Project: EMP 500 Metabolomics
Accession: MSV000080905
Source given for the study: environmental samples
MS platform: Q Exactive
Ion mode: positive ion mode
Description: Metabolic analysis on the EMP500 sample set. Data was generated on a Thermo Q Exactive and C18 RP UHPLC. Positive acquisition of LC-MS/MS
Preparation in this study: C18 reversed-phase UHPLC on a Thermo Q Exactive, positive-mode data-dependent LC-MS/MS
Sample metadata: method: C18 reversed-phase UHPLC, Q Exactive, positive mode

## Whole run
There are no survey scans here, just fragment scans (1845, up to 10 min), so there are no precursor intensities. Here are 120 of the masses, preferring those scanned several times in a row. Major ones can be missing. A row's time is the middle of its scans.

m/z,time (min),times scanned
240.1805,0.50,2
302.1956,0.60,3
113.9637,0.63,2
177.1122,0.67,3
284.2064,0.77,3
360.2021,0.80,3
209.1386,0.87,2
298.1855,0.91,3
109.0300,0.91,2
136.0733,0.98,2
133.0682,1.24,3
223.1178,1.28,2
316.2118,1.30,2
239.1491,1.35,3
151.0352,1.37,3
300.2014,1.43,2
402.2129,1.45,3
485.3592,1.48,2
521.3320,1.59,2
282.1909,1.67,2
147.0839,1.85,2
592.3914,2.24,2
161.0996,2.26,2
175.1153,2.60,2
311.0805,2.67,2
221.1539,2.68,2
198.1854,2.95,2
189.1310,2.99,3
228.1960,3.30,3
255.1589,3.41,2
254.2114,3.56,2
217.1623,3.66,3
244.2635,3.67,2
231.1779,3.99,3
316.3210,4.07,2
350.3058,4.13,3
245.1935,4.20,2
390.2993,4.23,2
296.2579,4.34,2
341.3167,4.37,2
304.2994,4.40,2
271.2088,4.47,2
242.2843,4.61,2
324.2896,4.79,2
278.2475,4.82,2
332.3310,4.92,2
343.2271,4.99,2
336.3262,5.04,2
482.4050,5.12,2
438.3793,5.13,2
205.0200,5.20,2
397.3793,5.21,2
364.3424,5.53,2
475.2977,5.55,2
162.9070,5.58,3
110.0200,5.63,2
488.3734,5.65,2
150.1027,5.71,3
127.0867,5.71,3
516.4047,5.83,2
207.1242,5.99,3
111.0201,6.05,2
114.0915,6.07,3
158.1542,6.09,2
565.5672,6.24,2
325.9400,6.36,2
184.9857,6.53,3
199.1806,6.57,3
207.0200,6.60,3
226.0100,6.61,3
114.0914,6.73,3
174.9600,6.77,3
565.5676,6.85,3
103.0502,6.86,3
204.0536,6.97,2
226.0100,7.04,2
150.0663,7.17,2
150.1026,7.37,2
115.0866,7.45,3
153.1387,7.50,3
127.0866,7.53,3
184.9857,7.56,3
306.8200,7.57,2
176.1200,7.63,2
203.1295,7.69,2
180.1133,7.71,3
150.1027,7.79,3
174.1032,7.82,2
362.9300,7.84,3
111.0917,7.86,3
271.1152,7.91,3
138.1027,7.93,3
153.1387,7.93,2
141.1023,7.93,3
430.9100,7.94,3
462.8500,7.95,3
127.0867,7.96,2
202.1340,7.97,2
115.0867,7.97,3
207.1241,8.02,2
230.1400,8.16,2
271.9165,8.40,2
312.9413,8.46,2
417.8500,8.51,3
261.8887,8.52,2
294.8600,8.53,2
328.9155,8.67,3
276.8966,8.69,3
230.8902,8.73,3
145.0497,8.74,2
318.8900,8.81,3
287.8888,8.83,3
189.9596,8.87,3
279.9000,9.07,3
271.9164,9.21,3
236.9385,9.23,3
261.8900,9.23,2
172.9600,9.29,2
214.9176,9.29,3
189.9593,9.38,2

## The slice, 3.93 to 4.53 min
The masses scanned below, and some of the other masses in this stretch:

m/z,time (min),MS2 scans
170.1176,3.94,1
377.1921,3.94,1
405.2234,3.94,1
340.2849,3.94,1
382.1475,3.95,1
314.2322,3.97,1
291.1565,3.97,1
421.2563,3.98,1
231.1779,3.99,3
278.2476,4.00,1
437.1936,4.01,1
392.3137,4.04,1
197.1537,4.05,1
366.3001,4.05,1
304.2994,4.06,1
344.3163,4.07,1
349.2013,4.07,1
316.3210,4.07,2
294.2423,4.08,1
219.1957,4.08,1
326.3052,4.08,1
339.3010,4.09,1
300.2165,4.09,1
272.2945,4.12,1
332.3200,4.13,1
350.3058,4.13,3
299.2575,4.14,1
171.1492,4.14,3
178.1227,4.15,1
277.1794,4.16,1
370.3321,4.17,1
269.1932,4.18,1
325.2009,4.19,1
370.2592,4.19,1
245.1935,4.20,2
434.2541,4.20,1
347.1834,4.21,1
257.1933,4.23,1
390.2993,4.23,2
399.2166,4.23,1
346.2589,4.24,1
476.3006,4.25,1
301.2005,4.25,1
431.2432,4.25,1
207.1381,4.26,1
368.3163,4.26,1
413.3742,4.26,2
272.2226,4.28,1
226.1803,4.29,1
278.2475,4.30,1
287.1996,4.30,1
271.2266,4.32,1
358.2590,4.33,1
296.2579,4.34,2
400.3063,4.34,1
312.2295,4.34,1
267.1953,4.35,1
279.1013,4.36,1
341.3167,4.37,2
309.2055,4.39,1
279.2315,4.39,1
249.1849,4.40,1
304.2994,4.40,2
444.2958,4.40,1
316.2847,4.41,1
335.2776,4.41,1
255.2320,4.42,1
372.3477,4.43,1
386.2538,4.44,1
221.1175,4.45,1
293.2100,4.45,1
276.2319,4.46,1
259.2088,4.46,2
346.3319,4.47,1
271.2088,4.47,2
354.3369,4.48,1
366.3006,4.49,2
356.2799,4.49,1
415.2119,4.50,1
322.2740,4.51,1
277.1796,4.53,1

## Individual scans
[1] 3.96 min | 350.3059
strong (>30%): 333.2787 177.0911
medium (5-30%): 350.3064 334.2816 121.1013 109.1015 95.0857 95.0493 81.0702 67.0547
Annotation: The ion is C22H40NO2+. Confidence 1.00.
Peaks: 67.0547: C5H7+; 81.0702: C6H9+; 95.0493: C6H7O+; 95.0857: C7H11+; 109.1015: C8H13+; 121.1013: C9H13+; 177.0911: C11H13O2+; 333.2787: C22H37O2+ (NH3 lost); 350.3064: C22H40NO2+ (precursor)

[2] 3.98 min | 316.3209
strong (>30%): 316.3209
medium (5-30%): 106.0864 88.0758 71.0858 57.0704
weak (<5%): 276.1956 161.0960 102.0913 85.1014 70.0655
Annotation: The ion is C19H42NO2+. Confidence 1.00.
Peaks: 57.0704: C4H9+; 71.0858: C5H11+; 85.1014: C6H13+; 316.3209: C19H42NO2+ (precursor)

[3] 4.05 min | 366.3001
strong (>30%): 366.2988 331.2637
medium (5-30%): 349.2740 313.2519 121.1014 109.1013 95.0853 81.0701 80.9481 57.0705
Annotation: Best ion formula, uncertain: C20H41NNaO3+. This ion alone may not settle the call. Confidence 0.86.
Peaks: 57.0705: C4H9+; 81.0701: C6H9+; 95.0853: C7H11+; 109.1013: C8H13+; 121.1014: C9H13+; 366.2988: C20H41NNaO3+ (precursor)

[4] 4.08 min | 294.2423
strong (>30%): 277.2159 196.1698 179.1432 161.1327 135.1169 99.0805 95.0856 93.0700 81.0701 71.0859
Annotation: The ion is C18H32NO2+. Confidence 0.99.
Peaks: 71.0859: C5H11+; 81.0701: C6H9+; 93.0700: C7H9+; 95.0856: C7H11+; 99.0805: C6H11O+; 135.1169: C10H15+; 161.1327: C12H17+; 179.1432: C12H19O+; 196.1698: C12H22NO+ (C6H10O lost); 277.2159: C18H29O2+ (NH3 lost)

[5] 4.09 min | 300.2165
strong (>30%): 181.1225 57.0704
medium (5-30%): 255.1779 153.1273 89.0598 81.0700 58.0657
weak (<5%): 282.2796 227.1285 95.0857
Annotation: Ion C16H30NO4+, likely [M+NH4]+ of C16H26O4; structure open. Confidence 0.91.
Peaks: 57.0704: C4H9+; 81.0700: C6H9+; 95.0857: C7H11+; 153.1273: C10H17O+; 181.1225: C11H17O2+; 227.1285: C12H19O4+ (C4H11N lost)

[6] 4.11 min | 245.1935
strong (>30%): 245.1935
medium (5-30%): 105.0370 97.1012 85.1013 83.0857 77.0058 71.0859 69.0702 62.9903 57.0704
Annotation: Ion C14H29OS+, likely [M+H]+ of C14H28OS; structure open. Confidence 0.80.
Peaks: 57.0704: C4H9+; 62.9903: CH3OS+; 69.0702: C5H9+; 71.0859: C5H11+; 77.0058: C2H5OS+; 83.0857: C6H11+; 85.1013: C6H13+; 97.1012: C7H13+; 105.0370: C4H9OS+; 245.1935: C14H29OS+ (precursor)

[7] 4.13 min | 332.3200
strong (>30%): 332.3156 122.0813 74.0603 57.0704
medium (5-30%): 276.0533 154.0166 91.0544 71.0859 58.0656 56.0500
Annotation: Low-mass fragments fit 122.0813 C4H12NO3+, 91.0544 C7H7+, 74.0603 C3H8NO+, 71.0859 C5H11+, 58.0656 C3H8N+, 57.0704 C4H9+, 56.0500 C3H6N+.

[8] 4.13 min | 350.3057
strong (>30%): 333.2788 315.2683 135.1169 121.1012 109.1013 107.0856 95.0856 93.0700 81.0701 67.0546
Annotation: The ion is C22H40NO2+. Confidence 1.00.
Peaks: 67.0546: C5H7+; 81.0701: C6H9+; 93.0700: C7H9+; 95.0856: C7H11+; 107.0856: C8H11+; 109.1013: C8H13+; 121.1012: C9H13+; 135.1169: C10H15+; 315.2683: C22H35O+ (H2O + NH3 lost); 333.2788: C22H37O2+ (NH3 lost)

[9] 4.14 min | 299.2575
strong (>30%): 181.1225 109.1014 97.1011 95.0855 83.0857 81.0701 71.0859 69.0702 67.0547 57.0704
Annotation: The ion is C18H35O3+. Confidence 1.00.
Peaks: 57.0704: C4H9+; 67.0547: C5H7+; 69.0702: C5H9+; 71.0859: C5H11+; 81.0701: C6H9+; 83.0857: C6H11+; 95.0855: C7H11+; 97.1011: C7H13+; 109.1014: C8H13+

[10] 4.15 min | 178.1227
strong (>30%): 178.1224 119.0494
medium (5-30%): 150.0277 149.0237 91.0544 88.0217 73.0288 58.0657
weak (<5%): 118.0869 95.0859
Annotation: The ion is C11H16NO+. Confidence 1.00.
Structure candidates for C11H16NO [M]+, most likely first: trimethyl(phenacyl)azanium, C[N+](C)(C)CC(=O)c1ccccc1 0.40; (2-formylphenyl)methyl-trimethylazanium, C[N+](C)(C)Cc1ccccc1C=O 0.14; (3-formylphenyl)methyl-trimethylazanium, C[N+](C)(C)Cc1cccc(C=O)c1 0.10; (4-formylphenyl)methyl-trimethylazanium, C[N+](C)(C)Cc1ccc(C=O)cc1 0.03; other 0.33
Peaks: 58.0657: C3H8N+; 91.0544: C7H7+ (C4H9NO lost); 95.0859: C7H11+ (C4H5NO lost); 119.0494: C8H7O+ (C3H9N lost); 178.1224: C11H16NO+ (precursor)

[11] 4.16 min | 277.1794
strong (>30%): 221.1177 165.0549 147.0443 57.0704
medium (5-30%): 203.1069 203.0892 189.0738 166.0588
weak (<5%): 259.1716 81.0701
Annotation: The ion is C17H25O3+. Confidence 1.00.
Peaks: 57.0704: C4H9+; 81.0701: C6H9+; 147.0443: C9H7O2+; 165.0549: C9H9O3+; 203.1069: C13H15O2+ (C4H10O lost); 221.1177: C13H17O3+ (C4H8 lost)

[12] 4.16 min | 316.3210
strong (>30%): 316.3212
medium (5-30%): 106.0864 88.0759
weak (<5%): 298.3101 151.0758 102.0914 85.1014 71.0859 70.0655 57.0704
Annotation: The ion is C19H42NO2+. Confidence 1.00.
Peaks: 57.0704: C4H9+; 71.0859: C5H11+; 85.1014: C6H13+; 298.3101: C19H40NO+ (H2O lost); 316.3212: C19H42NO2+ (precursor)

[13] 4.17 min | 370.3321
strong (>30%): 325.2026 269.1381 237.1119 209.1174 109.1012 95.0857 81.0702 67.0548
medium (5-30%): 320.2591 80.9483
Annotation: Best ion formula, uncertain: C22H44NO3+. Confidence 0.88.
Peaks: 67.0548: C5H7+; 81.0702: C6H9+; 95.0857: C7H11+; 109.1012: C8H13+

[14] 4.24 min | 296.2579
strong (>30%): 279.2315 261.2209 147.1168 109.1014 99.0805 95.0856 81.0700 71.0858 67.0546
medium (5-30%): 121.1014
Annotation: The ion is C18H34NO2+. Confidence 0.99.
Peaks: 67.0546: C5H7+; 71.0858: C5H11+; 81.0700: C6H9+; 95.0856: C7H11+; 99.0805: C6H11O+; 109.1014: C8H13+; 121.1014: C9H13+; 147.1168: C11H15+; 261.2209: C18H29O+ (H2O + NH3 lost); 279.2315: C18H31O2+ (NH3 lost)

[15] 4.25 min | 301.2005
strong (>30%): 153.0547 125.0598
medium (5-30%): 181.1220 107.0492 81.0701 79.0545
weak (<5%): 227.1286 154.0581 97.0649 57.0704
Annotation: Best ion formula, uncertain: C16H29O5+. This ion alone may not settle the call. Confidence 0.69.
Peaks: 79.0545: C6H7+; 81.0701: C6H9+; 97.0649: C6H9O+; 107.0492: C7H7O+; 125.0598: C7H9O2+; 153.0547: C8H9O3+; 181.1220: C11H17O2+; 227.1286: C12H19O4+ (C4H10O lost)

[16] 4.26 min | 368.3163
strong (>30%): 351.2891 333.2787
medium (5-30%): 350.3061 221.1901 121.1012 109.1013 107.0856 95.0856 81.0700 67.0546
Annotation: Ion C22H42NO3+, likely [M+NH4]+ of C22H38O3; structure open. Confidence 0.96.
Peaks: 67.0546: C5H7+; 81.0700: C6H9+; 95.0856: C7H11+; 107.0856: C8H11+; 109.1013: C8H13+; 121.1012: C9H13+; 221.1901: C15H25O+; 333.2787: C22H37O2+ (H2O + NH3 lost); 350.3061: C22H40NO2+ (H2O lost); 351.2891: C22H39O3+ (NH3 lost)

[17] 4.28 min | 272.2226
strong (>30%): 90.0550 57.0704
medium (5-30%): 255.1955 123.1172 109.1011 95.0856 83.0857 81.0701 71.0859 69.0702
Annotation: The ion is C15H30NO3+. Confidence 0.99.
Peaks: 57.0704: C4H9+; 69.0702: C5H9+; 71.0859: C5H11+; 81.0701: C6H9+; 83.0857: C6H11+; 90.0550: C3H8NO2+; 95.0856: C7H11+; 109.1011: C8H13+; 123.1172: C9H15+; 255.1955: C15H27O3+ (NH3 lost)

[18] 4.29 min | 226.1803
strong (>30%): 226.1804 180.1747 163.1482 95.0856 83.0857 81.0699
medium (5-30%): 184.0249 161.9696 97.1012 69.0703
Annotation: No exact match. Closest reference: FA 13:1;O2 ([M+H-H2O]+ 227.1642), shifted by -0.9840 (+HN -O). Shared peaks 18, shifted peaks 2. Ion formula C13H24NO2+. Treat the relationship as a lead only.
Peaks: 69.0703: C5H9+; 81.0699: C6H9+; 83.0857: C6H11+; 95.0856: C7H11+; 97.1012: C7H13+; 163.1482: C12H19+ (CH5NO2 lost); 180.1747: C12H22N+ (CH2O2 lost); 226.1804: C13H24NO2+ (precursor)

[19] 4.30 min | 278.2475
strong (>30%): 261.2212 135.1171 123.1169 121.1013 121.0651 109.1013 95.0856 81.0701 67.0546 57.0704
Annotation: The ion is C18H32NO+. Confidence 0.98.
Peaks: 57.0704: C4H9+; 67.0546: C5H7+; 81.0701: C6H9+; 95.0856: C7H11+; 109.1013: C8H13+; 121.0651: C8H9O+; 121.1013: C9H13+; 123.1169: C9H15+; 135.1171: C10H15+; 261.2212: C18H29O+ (NH3 lost)

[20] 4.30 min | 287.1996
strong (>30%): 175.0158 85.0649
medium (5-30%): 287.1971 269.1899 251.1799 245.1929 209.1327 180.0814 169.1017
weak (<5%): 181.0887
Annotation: Best ion formula, uncertain: C19H27O2+. Much of the strong signal is not assigned to this ion.

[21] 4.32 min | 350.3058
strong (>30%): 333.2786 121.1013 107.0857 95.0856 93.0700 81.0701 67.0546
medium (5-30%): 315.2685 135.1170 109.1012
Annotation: The ion is C22H40NO2+. Confidence 1.00.
Peaks: 67.0546: C5H7+; 81.0701: C6H9+; 93.0700: C7H9+; 95.0856: C7H11+; 107.0857: C8H11+; 109.1012: C8H13+; 121.1013: C9H13+; 135.1170: C10H15+; 315.2685: C22H35O+ (H2O + NH3 lost); 333.2786: C22H37O2+ (NH3 lost)

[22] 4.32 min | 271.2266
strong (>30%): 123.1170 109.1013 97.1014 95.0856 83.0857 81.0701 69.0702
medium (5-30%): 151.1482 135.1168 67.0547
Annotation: Ion C16H31O3+, likely [M+H]+ of C16H30O3; structure open. Confidence 0.82.
Peaks: 67.0547: C5H7+; 69.0702: C5H9+; 81.0701: C6H9+; 83.0857: C6H11+; 95.0856: C7H11+; 97.1014: C7H13+; 109.1013: C8H13+; 123.1170: C9H15+; 135.1168: C10H15+; 151.1482: C11H19+

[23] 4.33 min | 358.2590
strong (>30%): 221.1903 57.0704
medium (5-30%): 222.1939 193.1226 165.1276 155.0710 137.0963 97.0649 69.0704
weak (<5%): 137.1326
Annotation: Ion C19H36NO5+, likely [M+NH4]+ of C19H32O5; structure open. Confidence 0.95.
Structure candidates for C19H32O5 [M+NH4]+, most likely first: CCOC(=O)C(C)C(C)(C)C(C)(C)C1C(=O)OC(=O)C1C(C)(C)C 0.07; COC(=O)C(C(=O)OC)C(C(C)C(=O)C=CC(C)(C)C)C(C)(C)C 0.04; other 0.89
Peaks: 57.0704: C4H9+; 69.0704: C5H9+; 97.0649: C6H9O+; 137.0963: C9H13O+; 155.0710: C8H11O3+; 165.1276: C11H17O+; 193.1226: C12H17O2+; 221.1903: C15H25O+

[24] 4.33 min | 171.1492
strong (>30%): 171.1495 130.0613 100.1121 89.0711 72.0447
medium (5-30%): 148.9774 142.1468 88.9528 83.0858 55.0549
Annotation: Ion C9H19N2O+, likely [M+H]+ of C9H18N2O; structure open. Confidence 0.91.
Peaks: 55.0549: C4H7+; 72.0447: C3H6NO+ (C6H13N lost); 83.0858: C6H11+ (C3H8N2O lost); 89.0711: C3H9N2O+ (C6H10 lost); 100.1121: C6H14N+ (C3H5NO lost); 171.1495: C9H19N2O+ (precursor)

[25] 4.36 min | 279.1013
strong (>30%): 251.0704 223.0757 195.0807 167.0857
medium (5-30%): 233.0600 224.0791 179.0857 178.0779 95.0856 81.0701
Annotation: Ion C18H15O3+, likely [M+H]+ of C18H14O3; structure open. Confidence 0.95.
Structure candidates for C18H14O3 [M+H]+, most likely first: 2-ethoxy-3-phenylnaphthalene-1,4-dione, CCOC1=C(c2ccccc2)C(=O)c2ccccc2C1=O 0.34; 2-ethoxy-6-phenylnaphthalene-1,4-dione, CCOC1=CC(=O)c2cc(-c3ccccc3)ccc2C1=O 0.12; 2-(4-ethoxyphenyl)naphthalene-1,4-dione, CCOc1ccc(C2=CC(=O)c3ccccc3C2=O)cc1 0.05; 2-ethoxy-5-phenylnaphthalene-1,4-dione, CCOC1=CC(=O)c2c(cccc2-c2ccccc2)C1=O 0.03; other 0.46
Peaks: 81.0701: C6H9+; 167.0857: C13H11+; 179.0857: C14H11+; 195.0807: C14H11O+ (C4H4O2 lost); 223.0757: C15H11O2+ (C3H4O lost); 233.0600: C16H9O2+ (C2H6O lost); 251.0704: C16H11O3+ (C2H4 lost)

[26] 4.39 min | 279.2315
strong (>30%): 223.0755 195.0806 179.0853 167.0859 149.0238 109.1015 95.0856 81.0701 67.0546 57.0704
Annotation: The ion is C18H31O2+. Confidence 1.00.
Peaks: 57.0704: C4H9+; 67.0546: C5H7+; 81.0701: C6H9+; 95.0856: C7H11+; 109.1015: C8H13+

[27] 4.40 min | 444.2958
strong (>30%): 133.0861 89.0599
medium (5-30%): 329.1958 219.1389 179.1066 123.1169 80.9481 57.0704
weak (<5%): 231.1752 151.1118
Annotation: The ion is C23H42NO7+. Confidence 0.96.
Peaks: 57.0704: C4H9+; 89.0599: C4H9O2+; 123.1169: C9H15+; 133.0861: C6H13O3+; 179.1066: C11H15O2+; 219.1389: C14H19O2+; 329.1958: C17H29O6+

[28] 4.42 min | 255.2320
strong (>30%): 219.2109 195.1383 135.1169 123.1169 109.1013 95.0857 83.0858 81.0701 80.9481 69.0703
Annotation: The ion is C16H31O2+. Confidence 1.00.
Peaks: 69.0703: C5H9+; 81.0701: C6H9+; 83.0858: C6H11+; 95.0857: C7H11+; 109.1013: C8H13+; 123.1169: C9H15+; 135.1169: C10H15+; 219.2109: C16H27+ (2 H2O lost)

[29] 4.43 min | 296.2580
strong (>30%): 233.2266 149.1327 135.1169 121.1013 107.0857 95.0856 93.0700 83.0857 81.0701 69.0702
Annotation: The ion is C18H34NO2+. Confidence 0.98.
Peaks: 69.0702: C5H9+; 81.0701: C6H9+; 83.0857: C6H11+; 93.0700: C7H9+; 95.0856: C7H11+; 107.0857: C8H11+; 121.1013: C9H13+; 135.1169: C10H15+; 149.1327: C11H17+; 233.2266: C17H29+ (CH5NO2 lost)

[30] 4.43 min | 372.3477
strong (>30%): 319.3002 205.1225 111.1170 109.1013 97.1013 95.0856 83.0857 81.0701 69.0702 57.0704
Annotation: The ion is C22H46NO3+. Confidence 0.99.
Peaks: 57.0704: C4H9+; 69.0702: C5H9+; 81.0701: C6H9+; 83.0857: C6H11+; 95.0856: C7H11+; 97.1013: C7H13+; 109.1013: C8H13+; 111.1170: C8H15+; 319.3002: C22H39O+ (2 H2O + NH3 lost)

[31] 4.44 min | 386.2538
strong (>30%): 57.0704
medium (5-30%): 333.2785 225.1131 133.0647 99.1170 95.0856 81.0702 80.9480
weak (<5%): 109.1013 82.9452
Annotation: Best ion formula, uncertain: C20H36NO6+. Confidence 0.58.
Peaks: 57.0704: C4H9+; 81.0702: C6H9+; 95.0856: C7H11+; 99.1170: C7H15+; 109.1013: C8H13+; 133.0647: C9H9O+; 225.1131: C12H17O4+

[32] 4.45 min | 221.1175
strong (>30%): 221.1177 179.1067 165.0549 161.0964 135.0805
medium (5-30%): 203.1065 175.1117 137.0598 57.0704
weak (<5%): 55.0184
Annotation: The ion is C13H17O3+. Confidence 1.00.
Peaks: 57.0704: C4H9+; 135.0805: C9H11O+ (C4H6O2 lost); 137.0598: C8H9O2+ (C5H8O lost); 161.0964: C11H13O+ (C2H4O2 lost); 165.0549: C9H9O3+ (C4H8 lost); 175.1117: C12H15O+ (CH2O2 lost); 179.1067: C11H15O2+ (C2H2O lost); 203.1065: C13H15O2+ (H2O lost); 221.1177: C13H17O3+ (precursor)

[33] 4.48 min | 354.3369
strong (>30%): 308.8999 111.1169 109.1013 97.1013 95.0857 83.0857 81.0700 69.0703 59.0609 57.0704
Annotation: The ion is C22H44NO2+. Confidence 1.00.
Peaks: 57.0704: C4H9+; 69.0703: C5H9+; 81.0700: C6H9+; 83.0857: C6H11+; 95.0857: C7H11+; 97.1013: C7H13+; 109.1013: C8H13+; 111.1169: C8H15+

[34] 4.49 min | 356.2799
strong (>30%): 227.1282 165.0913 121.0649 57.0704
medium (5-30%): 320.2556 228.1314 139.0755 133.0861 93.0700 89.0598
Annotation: The ion is C20H38NO4+. Confidence 1.00. Class: Benzene and substituted derivatives.
Peaks: 57.0704: C4H9+; 93.0700: C7H9+; 121.0649: C8H9O+; 139.0755: C8H11O2+; 165.0913: C10H13O2+; 227.1282: C12H19O4+

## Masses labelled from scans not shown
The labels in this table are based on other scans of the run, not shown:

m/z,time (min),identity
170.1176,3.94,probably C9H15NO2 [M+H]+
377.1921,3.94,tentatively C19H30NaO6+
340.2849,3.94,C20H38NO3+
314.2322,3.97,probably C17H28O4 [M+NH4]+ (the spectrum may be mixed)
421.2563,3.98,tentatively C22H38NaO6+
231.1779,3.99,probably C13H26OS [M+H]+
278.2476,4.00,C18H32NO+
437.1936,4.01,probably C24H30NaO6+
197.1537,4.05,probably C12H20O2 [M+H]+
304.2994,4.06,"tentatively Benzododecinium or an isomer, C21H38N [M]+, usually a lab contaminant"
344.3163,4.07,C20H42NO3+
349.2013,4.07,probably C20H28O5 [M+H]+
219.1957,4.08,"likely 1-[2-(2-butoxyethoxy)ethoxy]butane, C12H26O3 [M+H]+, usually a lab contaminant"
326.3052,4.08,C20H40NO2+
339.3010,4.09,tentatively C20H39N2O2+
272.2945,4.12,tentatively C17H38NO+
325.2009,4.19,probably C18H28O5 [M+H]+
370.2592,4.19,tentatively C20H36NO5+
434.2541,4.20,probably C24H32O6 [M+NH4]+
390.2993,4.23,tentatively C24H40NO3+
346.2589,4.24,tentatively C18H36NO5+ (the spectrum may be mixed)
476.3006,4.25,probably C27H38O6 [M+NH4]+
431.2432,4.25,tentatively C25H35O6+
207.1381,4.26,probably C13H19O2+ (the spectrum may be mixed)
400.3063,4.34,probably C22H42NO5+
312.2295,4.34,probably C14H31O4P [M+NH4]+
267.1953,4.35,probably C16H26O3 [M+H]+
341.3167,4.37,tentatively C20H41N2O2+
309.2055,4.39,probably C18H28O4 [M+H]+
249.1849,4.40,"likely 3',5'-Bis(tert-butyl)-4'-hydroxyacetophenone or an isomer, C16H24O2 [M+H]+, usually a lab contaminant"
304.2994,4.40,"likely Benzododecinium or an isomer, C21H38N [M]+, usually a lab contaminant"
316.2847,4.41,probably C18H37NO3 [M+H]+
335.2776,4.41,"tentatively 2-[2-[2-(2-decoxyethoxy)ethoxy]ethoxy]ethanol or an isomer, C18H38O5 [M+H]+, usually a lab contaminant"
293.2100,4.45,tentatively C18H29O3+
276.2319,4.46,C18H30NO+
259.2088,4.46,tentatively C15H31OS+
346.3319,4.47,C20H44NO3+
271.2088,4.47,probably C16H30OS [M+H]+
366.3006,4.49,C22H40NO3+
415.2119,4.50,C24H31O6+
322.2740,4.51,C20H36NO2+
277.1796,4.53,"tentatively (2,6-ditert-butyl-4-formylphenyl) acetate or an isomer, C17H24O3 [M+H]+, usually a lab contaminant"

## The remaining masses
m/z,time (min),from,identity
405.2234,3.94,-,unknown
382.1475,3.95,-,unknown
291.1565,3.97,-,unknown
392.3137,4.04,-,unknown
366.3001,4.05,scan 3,tentatively C20H41NNaO3+
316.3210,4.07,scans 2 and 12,C19H42NO2+
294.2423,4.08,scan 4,C18H32NO2+
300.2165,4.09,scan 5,probably C16H26O4 [M+NH4]+
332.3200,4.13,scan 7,unknown
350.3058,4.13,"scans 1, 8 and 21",C22H40NO2+
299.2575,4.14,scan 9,C18H35O3+
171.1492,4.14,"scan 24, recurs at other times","probably C9H18N2O [M+H]+ (perhaps background, or a peak's tail)"
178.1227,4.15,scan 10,C11H16NO+
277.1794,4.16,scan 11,C17H25O3+
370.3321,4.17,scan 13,tentatively C22H44NO3+
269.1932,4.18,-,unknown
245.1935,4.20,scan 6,probably C14H28OS [M+H]+
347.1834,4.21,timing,probably [M+Na]+ of the molecule that gives 325.2009 (C18H28O5)
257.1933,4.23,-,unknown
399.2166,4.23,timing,probably [M+H-H2O]+ of the molecule that gives 434.2541 (C24H32O6)
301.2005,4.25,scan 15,tentatively C16H29O5+
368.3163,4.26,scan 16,probably C22H38O3 [M+NH4]+
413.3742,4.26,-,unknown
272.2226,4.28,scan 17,C15H30NO3+
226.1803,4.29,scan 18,C13H24NO2+
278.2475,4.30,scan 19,C18H32NO+
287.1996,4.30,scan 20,tentatively C19H27O2+ (the spectrum may be mixed)
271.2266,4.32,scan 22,probably C16H30O3 [M+H]+
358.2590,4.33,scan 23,probably C19H32O5 [M+NH4]+
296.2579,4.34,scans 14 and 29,C18H34NO2+
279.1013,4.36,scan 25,probably C18H14O3 [M+H]+
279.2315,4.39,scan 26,C18H31O2+
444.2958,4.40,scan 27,C23H42NO7+
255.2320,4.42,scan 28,C16H31O2+
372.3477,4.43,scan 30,C22H46NO3+
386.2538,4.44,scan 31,tentatively C20H36NO6+
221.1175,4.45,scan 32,C13H17O3+
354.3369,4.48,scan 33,C22H44NO2+
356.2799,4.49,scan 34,C20H38NO4+

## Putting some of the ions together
- At 4.19 min, 2 masses probably come from one molecule, C18H28O5: 325.2009 [M+H]+ and 347.1834 [M+Na]+.
- At 4.20 min, 2 masses probably come from one molecule, C24H32O6: 434.2541 [M+NH4]+ and 399.2166 [M+H-H2O]+.